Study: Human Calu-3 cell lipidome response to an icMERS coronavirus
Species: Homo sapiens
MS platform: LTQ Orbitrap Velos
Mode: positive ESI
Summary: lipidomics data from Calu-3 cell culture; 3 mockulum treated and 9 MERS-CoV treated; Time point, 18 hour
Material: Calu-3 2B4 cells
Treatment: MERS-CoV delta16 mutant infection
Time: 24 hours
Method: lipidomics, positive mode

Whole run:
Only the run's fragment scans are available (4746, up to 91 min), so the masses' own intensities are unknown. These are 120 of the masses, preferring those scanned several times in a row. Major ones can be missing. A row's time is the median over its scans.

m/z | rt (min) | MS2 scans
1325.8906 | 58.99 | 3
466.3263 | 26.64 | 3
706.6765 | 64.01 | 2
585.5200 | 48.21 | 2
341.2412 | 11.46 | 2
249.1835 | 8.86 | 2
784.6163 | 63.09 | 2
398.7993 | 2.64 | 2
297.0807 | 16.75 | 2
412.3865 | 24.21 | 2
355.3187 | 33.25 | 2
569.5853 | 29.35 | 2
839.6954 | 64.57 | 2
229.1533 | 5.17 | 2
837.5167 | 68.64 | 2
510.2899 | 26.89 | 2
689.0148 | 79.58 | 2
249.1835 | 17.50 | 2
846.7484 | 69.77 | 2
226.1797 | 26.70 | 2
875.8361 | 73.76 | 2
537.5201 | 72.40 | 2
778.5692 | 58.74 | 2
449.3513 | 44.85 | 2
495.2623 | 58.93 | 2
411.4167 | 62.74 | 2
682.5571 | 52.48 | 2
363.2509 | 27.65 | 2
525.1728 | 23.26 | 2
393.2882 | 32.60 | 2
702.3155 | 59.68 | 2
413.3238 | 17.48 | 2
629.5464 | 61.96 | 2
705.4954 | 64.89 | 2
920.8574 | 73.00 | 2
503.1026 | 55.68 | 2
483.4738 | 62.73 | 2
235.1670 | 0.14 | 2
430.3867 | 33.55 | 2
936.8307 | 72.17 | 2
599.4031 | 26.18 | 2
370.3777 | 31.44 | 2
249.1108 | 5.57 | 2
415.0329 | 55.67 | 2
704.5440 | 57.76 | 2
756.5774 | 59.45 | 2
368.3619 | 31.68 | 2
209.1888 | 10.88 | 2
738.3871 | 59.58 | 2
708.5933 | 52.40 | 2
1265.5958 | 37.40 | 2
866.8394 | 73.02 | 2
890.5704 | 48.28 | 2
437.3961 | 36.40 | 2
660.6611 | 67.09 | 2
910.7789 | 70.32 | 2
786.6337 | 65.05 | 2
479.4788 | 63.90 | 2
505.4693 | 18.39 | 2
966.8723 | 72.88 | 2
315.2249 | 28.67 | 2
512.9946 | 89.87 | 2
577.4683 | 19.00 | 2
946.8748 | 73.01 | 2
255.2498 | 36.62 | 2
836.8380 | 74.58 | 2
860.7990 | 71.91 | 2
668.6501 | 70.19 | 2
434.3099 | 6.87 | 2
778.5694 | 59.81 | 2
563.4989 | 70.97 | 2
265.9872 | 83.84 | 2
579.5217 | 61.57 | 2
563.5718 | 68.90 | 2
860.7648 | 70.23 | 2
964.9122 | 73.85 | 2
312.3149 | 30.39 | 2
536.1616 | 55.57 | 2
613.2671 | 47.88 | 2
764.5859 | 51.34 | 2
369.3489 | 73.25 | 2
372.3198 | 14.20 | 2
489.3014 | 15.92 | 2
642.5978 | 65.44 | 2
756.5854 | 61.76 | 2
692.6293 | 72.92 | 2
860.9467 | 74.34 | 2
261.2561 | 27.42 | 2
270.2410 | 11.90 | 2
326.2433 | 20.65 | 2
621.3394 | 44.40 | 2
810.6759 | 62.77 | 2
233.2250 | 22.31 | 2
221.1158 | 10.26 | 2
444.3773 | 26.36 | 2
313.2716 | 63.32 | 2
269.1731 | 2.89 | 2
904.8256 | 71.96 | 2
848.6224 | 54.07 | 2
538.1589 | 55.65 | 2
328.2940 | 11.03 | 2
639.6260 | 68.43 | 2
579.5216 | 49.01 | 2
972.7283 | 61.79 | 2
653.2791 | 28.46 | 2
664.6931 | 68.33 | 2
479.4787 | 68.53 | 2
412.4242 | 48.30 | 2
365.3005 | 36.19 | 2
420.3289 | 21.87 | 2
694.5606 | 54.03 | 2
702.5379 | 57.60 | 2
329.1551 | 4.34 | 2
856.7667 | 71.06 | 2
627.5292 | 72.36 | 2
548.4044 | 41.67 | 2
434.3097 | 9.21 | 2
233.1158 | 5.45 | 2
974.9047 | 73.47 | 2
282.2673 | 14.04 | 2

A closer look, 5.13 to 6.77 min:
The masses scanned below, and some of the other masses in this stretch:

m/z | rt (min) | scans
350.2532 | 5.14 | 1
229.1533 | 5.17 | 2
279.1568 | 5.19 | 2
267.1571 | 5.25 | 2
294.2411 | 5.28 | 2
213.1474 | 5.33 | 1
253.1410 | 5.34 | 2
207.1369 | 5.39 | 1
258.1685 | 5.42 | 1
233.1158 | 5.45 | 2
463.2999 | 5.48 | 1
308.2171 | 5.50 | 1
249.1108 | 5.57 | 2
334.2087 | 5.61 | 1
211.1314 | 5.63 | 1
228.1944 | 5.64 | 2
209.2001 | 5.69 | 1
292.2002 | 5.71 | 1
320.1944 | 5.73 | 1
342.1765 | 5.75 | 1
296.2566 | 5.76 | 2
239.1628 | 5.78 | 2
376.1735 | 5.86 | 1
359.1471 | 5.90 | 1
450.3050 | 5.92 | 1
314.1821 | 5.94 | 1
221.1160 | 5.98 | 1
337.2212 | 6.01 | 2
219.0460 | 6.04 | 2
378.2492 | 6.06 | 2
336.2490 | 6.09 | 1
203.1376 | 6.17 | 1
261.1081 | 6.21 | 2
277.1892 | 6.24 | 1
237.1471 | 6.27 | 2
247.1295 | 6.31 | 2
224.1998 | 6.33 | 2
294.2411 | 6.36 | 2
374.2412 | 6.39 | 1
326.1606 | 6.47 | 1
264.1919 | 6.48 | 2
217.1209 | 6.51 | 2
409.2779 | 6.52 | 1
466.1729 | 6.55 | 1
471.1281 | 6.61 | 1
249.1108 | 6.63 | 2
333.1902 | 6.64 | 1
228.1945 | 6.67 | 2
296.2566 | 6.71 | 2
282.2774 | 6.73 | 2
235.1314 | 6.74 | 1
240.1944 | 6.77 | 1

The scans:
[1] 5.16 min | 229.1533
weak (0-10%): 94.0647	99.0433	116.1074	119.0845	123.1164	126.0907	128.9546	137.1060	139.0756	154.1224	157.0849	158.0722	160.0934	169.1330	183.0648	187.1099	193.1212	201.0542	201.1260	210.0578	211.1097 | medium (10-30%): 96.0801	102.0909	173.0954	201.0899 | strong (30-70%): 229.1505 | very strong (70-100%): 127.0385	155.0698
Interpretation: Ion formula C11H21N2O3+; adduct and structure open. This scan alone may not settle the call.
Peaks: 94.0647 = C6H8N+; 96.0801 = C6H10N+; 99.0433 = C5H7O2+; 102.0909 = C5H12NO+; 116.1074 = C6H14NO+; 119.0845 = C9H11+; 127.0385 = C6H7O3+; 137.1060 = C8H13N2+ (C3H8O3 lost); 154.1224 = C9H16NO+ (C2H5NO2 lost); 155.0698 = C8H11O3+ (C3H10N2 lost); 157.0849 = C8H13O3+ (C3H8N2 lost); 169.1330 = C9H17N2O+ (C2H4O2 lost)

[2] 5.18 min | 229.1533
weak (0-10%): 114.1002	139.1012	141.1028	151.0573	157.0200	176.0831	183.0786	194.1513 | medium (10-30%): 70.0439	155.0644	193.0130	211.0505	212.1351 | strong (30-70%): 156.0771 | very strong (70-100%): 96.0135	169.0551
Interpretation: Best ion formula, uncertain: C11H21N2O3+. This scan alone may not settle the call. Much of the strong signal is not assigned to this ion.

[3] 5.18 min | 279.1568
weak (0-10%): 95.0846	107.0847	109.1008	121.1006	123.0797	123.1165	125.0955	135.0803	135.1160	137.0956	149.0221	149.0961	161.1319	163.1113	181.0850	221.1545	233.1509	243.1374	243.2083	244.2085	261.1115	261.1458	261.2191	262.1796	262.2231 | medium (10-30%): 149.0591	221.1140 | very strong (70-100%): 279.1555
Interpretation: Mass differences fit 2 H2O to 243.1374. Small ions: 163.1113 C11H15O+, 161.1319 C12H17+, 137.0956 C9H13O+, 135.1160 C10H15+, 125.0955 C8H13O+, 123.1165 C9H15+, 121.1006 C9H13+, 109.1008 C8H13+, 107.0847 C8H11+, 95.0846 C7H11+.

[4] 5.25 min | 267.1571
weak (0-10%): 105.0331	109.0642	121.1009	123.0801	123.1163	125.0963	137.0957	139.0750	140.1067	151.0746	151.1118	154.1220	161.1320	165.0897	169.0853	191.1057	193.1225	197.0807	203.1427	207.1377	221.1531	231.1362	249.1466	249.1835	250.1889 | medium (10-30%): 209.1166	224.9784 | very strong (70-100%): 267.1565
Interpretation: Mass differences fit H2O to 249.1466, CH2O2 to 221.1531, CH2O2 + H2O to 203.1427, C6H10O4 to 121.1009. Small ions: 161.1320 C12H17+, 137.0957 C9H13O+, 125.0963 C8H13O+, 123.1163 C9H15+, 123.0801 C8H11O+, 121.1009 C9H13+.

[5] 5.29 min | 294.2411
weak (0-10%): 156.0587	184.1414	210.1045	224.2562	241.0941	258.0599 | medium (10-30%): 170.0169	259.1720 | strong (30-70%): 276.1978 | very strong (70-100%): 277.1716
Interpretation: Ion formula C18H32NO2+; adduct and structure open. This scan alone may not settle the call. Much of the strong signal is not assigned to this ion.

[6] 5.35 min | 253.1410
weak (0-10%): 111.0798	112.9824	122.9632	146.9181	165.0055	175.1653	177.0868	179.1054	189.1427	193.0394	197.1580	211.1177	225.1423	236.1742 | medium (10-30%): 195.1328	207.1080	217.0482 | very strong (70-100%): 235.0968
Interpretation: Ion formula C14H21O4+; adduct and structure open. This scan alone may not settle the call. Much of the strong signal is not assigned to this ion.

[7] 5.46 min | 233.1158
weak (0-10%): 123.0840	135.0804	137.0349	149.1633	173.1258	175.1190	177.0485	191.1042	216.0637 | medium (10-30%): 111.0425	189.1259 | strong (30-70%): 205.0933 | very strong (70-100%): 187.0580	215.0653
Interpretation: Ion formula C14H17O3+; adduct and structure open. This scan alone may not settle the call. Much of the strong signal is not assigned to this ion.

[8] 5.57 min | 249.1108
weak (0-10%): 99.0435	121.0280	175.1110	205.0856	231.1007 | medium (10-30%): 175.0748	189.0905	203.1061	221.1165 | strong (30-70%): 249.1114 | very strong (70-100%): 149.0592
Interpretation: Ion formula C14H17O4+; adduct and structure open.
Peaks: 99.0435 = C5H7O2+; 121.0280 = C7H5O2+; 149.0592 = C9H9O2+; 175.0748 = C11H11O2+ (C3H6O2 lost); 175.1110 = C12H15O+ (C2H2O3 lost); 189.0905 = C12H13O2+ (C2H4O2 lost); 203.1061 = C13H15O2+ (CH2O2 lost); 221.1165 = C13H17O3+ (CO lost); 231.1007 = C14H15O3+ (H2O lost); 249.1114 = C14H17O4+ precursor

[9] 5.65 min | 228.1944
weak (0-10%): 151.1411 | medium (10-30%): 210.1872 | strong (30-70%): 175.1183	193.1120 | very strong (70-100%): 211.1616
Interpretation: Ion formula C13H26NO2+; adduct and structure open. This scan alone may not settle the call. Much of the strong signal is not assigned to this ion.

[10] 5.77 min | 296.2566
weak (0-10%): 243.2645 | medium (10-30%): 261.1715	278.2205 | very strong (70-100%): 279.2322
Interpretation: Best ion formula, uncertain: C18H34NO2+.
Peaks: 279.2322 = C18H31O2+ (NH3 lost)

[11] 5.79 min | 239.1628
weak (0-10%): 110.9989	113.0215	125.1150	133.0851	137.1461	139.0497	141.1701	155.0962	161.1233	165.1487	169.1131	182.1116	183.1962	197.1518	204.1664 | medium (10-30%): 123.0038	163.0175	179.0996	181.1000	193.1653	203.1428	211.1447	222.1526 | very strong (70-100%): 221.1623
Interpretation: Ion formula C14H23O3+; adduct and structure open. This scan alone may not settle the call. Much of the strong signal is not assigned to this ion.

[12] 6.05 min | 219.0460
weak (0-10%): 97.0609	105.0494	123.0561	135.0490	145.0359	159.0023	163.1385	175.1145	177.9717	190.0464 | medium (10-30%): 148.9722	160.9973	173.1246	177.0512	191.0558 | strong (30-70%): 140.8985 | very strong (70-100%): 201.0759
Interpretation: Ion formula C12H11O2S+; adduct and structure open. This scan alone may not settle the call. Much of the strong signal is not assigned to this ion.

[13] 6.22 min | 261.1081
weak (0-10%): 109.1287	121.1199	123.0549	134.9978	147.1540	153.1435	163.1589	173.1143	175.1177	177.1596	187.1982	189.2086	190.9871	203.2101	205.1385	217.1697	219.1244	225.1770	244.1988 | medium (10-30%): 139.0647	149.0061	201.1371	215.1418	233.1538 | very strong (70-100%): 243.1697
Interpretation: Best ion formula, uncertain: C13H18NaO4+. Another ion of the same compound would help confirm this. Much of the strong signal is not assigned to this ion.

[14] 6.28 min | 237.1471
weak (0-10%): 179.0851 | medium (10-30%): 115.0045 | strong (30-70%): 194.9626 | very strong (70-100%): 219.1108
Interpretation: Ion formula C14H21O3+; adduct and structure open. This scan alone may not settle the call. Much of the strong signal is not assigned to this ion.

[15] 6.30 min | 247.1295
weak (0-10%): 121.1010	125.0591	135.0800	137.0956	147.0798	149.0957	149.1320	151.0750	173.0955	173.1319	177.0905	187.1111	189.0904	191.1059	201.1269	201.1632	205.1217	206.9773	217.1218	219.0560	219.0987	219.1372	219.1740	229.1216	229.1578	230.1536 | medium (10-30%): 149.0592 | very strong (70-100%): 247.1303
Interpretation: Small ions: 149.1320 C11H17+, 149.0957 C10H13O+, 137.0956 C9H13O+, 135.0800 C9H11O+, 125.0591 C7H9O2+, 121.1010 C9H13+.

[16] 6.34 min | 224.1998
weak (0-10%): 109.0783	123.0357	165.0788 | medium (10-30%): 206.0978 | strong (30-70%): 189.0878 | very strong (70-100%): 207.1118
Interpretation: Ion formula C14H26NO+; adduct and structure open. This scan alone may not settle the call. Much of the strong signal is not assigned to this ion.

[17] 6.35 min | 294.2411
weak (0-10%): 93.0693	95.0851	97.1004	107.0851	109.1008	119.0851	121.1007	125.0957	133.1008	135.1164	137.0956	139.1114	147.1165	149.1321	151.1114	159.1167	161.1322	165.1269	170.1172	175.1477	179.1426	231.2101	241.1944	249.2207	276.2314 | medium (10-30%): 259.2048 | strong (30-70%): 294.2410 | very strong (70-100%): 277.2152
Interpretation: Ion formula C18H32NO2+; adduct and structure open.
Peaks: 95.0851 = C7H11+; 107.0851 = C8H11+; 109.1008 = C8H13+; 121.1007 = C9H13+; 125.0957 = C8H13O+; 133.1008 = C10H13+; 135.1164 = C10H15+; 137.0956 = C9H13O+; 139.1114 = C9H15O+; 147.1165 = C11H15+; 149.1321 = C11H17+; 151.1114 = C10H15O+; 161.1322 = C12H17+; 165.1269 = C11H17O+; 170.1172 = C9H16NO2+; 175.1477 = C13H19+; 179.1426 = C12H19O+; 231.2101 = C17H27+ (CH5NO2 lost); 241.1944 = C18H25+ (2 H2O + NH3 lost); 249.2207 = C17H29O+ (CH3NO lost); 259.2048 = C18H27O+ (H2O + NH3 lost); 276.2314 = C18H30NO+ (H2O lost); 277.2152 = C18H29O2+ (NH3 lost); 294.2410 = C18H32NO2+ precursor

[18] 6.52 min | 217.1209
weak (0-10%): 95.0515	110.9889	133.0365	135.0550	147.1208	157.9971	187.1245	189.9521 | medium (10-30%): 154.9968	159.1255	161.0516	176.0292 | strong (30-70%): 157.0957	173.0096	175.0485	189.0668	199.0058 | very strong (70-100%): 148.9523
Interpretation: Ion formula C14H17O2+; adduct and structure open. This scan alone may not settle the call. Much of the strong signal is not assigned to this ion.

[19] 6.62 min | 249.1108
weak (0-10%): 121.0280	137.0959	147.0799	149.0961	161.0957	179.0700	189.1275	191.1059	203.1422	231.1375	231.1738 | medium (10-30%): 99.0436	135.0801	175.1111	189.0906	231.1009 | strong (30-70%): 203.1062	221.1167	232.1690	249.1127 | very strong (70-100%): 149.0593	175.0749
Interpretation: Ion formula C14H17O4+; adduct and structure open.
Peaks: 99.0436 = C5H7O2+; 121.0280 = C7H5O2+; 135.0801 = C9H11O+; 137.0959 = C9H13O+; 147.0799 = C10H11O+; 149.0593 = C9H9O2+; 161.0957 = C11H13O+ (C3H4O3 lost); 175.0749 = C11H11O2+ (C3H6O2 lost); 175.1111 = C12H15O+ (C2H2O3 lost); 179.0700 = C10H11O3+ (C4H6O lost); 189.0906 = C12H13O2+ (C2H4O2 lost); 203.1062 = C13H15O2+ (CH2O2 lost); 221.1167 = C13H17O3+ (CO lost); 231.1009 = C14H15O3+ (H2O lost); 249.1127 = C14H17O4+ precursor

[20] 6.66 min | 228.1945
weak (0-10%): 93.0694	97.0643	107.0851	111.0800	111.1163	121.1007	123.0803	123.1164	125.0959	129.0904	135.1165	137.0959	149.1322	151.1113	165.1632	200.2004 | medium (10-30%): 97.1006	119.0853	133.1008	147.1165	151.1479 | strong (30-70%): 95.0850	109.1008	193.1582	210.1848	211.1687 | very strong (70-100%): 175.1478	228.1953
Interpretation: Ion formula C13H26NO2+; adduct and structure open. Class: Fatty Acyls.
Peaks: 93.0694 = C7H9+; 95.0850 = C7H11+; 97.0643 = C6H9O+; 97.1006 = C7H13+; 107.0851 = C8H11+; 109.1008 = C8H13+; 111.0800 = C7H11O+; 111.1163 = C8H15+; 119.0853 = C9H11+; 121.1007 = C9H13+; 123.0803 = C8H11O+; 123.1164 = C9H15+; 133.1008 = C10H13+; 135.1165 = C10H15+; 147.1165 = C11H15+; 149.1322 = C11H17+; 151.1113 = C10H15O+; 151.1479 = C11H19+ (C2H7NO2 lost); 165.1632 = C12H21+ (CH5NO2 lost); 175.1478 = C13H19+ (2 H2O + NH3 lost); 193.1582 = C13H21O+ (H2O + NH3 lost); 200.2004 = C12H26NO+ (CO lost); 210.1848 = C13H24NO+ (H2O lost); 211.1687 = C13H23O2+ (NH3 lost); 228.1953 = C13H26NO2+ precursor

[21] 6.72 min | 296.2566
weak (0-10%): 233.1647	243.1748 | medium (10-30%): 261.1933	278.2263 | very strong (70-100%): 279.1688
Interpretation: Best ion formula, uncertain: C18H34NO2+. This scan alone may not settle the call. Much of the strong signal is not assigned to this ion.

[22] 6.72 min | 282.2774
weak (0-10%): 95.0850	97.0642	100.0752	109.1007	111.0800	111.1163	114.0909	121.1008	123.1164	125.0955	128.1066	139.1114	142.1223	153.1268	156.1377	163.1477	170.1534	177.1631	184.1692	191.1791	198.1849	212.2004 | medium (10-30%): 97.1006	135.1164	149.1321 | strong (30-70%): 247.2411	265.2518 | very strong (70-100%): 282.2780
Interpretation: C18H35NO, seen as [M+H]+: FA 18:1 amide. Belongs to fatty acid amide.
Peaks: 95.0850 = C7H11+; 97.0642 = C6H9O+; 97.1006 = C7H13+; 100.0752 = C5H10NO+; 109.1007 = C8H13+; 111.0800 = C7H11O+; 111.1163 = C8H15+; 114.0909 = C6H12NO+; 121.1008 = C9H13+; 123.1164 = C9H15+; 125.0955 = C8H13O+; 128.1066 = C7H14NO+; 135.1164 = C10H15+; 139.1114 = C9H15O+; 142.1223 = C8H16NO+; 149.1321 = C11H17+; 153.1268 = C10H17O+; 156.1377 = C9H18NO+; 170.1534 = C10H20NO+; 184.1692 = C11H22NO+ (C7H14 lost); 198.1849 = C12H24NO+ (C6H12 lost); 212.2004 = C13H26NO+ (C5H10 lost); 247.2411 = C18H31+ (H2O + NH3 lost); 265.2518 = C18H33O+ (NH3 lost); 282.2780 = C18H36NO+ precursor

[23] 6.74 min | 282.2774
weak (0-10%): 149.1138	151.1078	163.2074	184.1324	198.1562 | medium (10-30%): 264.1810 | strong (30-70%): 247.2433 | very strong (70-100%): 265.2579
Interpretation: Best ion formula, uncertain: C18H36NO+. Much of the strong signal is not assigned to this ion.

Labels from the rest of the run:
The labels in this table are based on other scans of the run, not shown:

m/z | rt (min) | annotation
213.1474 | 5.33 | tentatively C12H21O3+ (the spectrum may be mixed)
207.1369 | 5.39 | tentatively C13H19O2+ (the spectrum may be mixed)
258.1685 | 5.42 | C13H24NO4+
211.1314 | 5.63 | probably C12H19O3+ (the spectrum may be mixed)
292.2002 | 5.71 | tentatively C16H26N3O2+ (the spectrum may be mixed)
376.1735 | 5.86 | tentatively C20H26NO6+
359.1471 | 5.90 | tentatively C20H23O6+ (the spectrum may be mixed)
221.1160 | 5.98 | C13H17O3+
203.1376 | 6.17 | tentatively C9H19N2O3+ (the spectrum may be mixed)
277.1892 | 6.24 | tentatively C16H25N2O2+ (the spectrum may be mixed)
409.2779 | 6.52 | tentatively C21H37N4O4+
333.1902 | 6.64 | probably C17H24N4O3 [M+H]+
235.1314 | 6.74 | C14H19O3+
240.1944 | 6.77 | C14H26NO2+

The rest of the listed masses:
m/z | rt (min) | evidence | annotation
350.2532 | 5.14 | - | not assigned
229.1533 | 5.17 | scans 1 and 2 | probably C11H21N2O3+
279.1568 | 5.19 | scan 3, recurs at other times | not assigned (perhaps background, or a peak's tail)
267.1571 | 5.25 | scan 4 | not assigned
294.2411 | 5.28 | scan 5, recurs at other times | probably C18H32NO2+ (the spectrum may be mixed) (perhaps background, or a peak's tail)
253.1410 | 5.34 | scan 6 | probably C14H21O4+ (the spectrum may be mixed)
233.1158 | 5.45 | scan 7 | probably C14H17O3+ (the spectrum may be mixed)
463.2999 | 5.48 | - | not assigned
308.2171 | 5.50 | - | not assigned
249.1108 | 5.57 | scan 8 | C14H17O4+
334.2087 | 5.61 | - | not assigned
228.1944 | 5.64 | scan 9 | probably C13H26NO2+ (the spectrum may be mixed)
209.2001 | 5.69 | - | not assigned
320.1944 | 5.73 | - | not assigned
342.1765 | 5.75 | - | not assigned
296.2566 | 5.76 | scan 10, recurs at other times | tentatively C18H34NO2+ (perhaps background, or a peak's tail)
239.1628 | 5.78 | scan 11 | probably C14H23O3+ (the spectrum may be mixed)
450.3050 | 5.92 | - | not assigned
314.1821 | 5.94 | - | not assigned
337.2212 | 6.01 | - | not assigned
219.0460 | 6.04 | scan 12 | probably C12H11O2S+ (the spectrum may be mixed)
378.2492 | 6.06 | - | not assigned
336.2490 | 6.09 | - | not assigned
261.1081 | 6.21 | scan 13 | tentatively C13H18NaO4+ (the spectrum may be mixed)
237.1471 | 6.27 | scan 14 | probably C14H21O3+ (the spectrum may be mixed)
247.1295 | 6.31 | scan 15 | not assigned
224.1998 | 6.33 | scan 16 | probably C14H26NO+ (the spectrum may be mixed)
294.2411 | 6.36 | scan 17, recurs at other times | C18H32NO2+ (perhaps background, or a peak's tail)
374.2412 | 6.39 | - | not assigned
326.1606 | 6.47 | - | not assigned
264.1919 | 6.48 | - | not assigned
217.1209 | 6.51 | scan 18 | probably C14H17O2+ (the spectrum may be mixed)
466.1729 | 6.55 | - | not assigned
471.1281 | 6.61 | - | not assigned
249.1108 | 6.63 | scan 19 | C14H17O4+
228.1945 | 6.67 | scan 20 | C13H26NO2+
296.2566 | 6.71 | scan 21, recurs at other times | tentatively C18H34NO2+ (the spectrum may be mixed) (perhaps background, or a peak's tail)
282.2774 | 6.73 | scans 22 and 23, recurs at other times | putatively FA 18:1 amide, C18H35NO [M+H]+, usually a lab contaminant (perhaps background, or a peak's tail)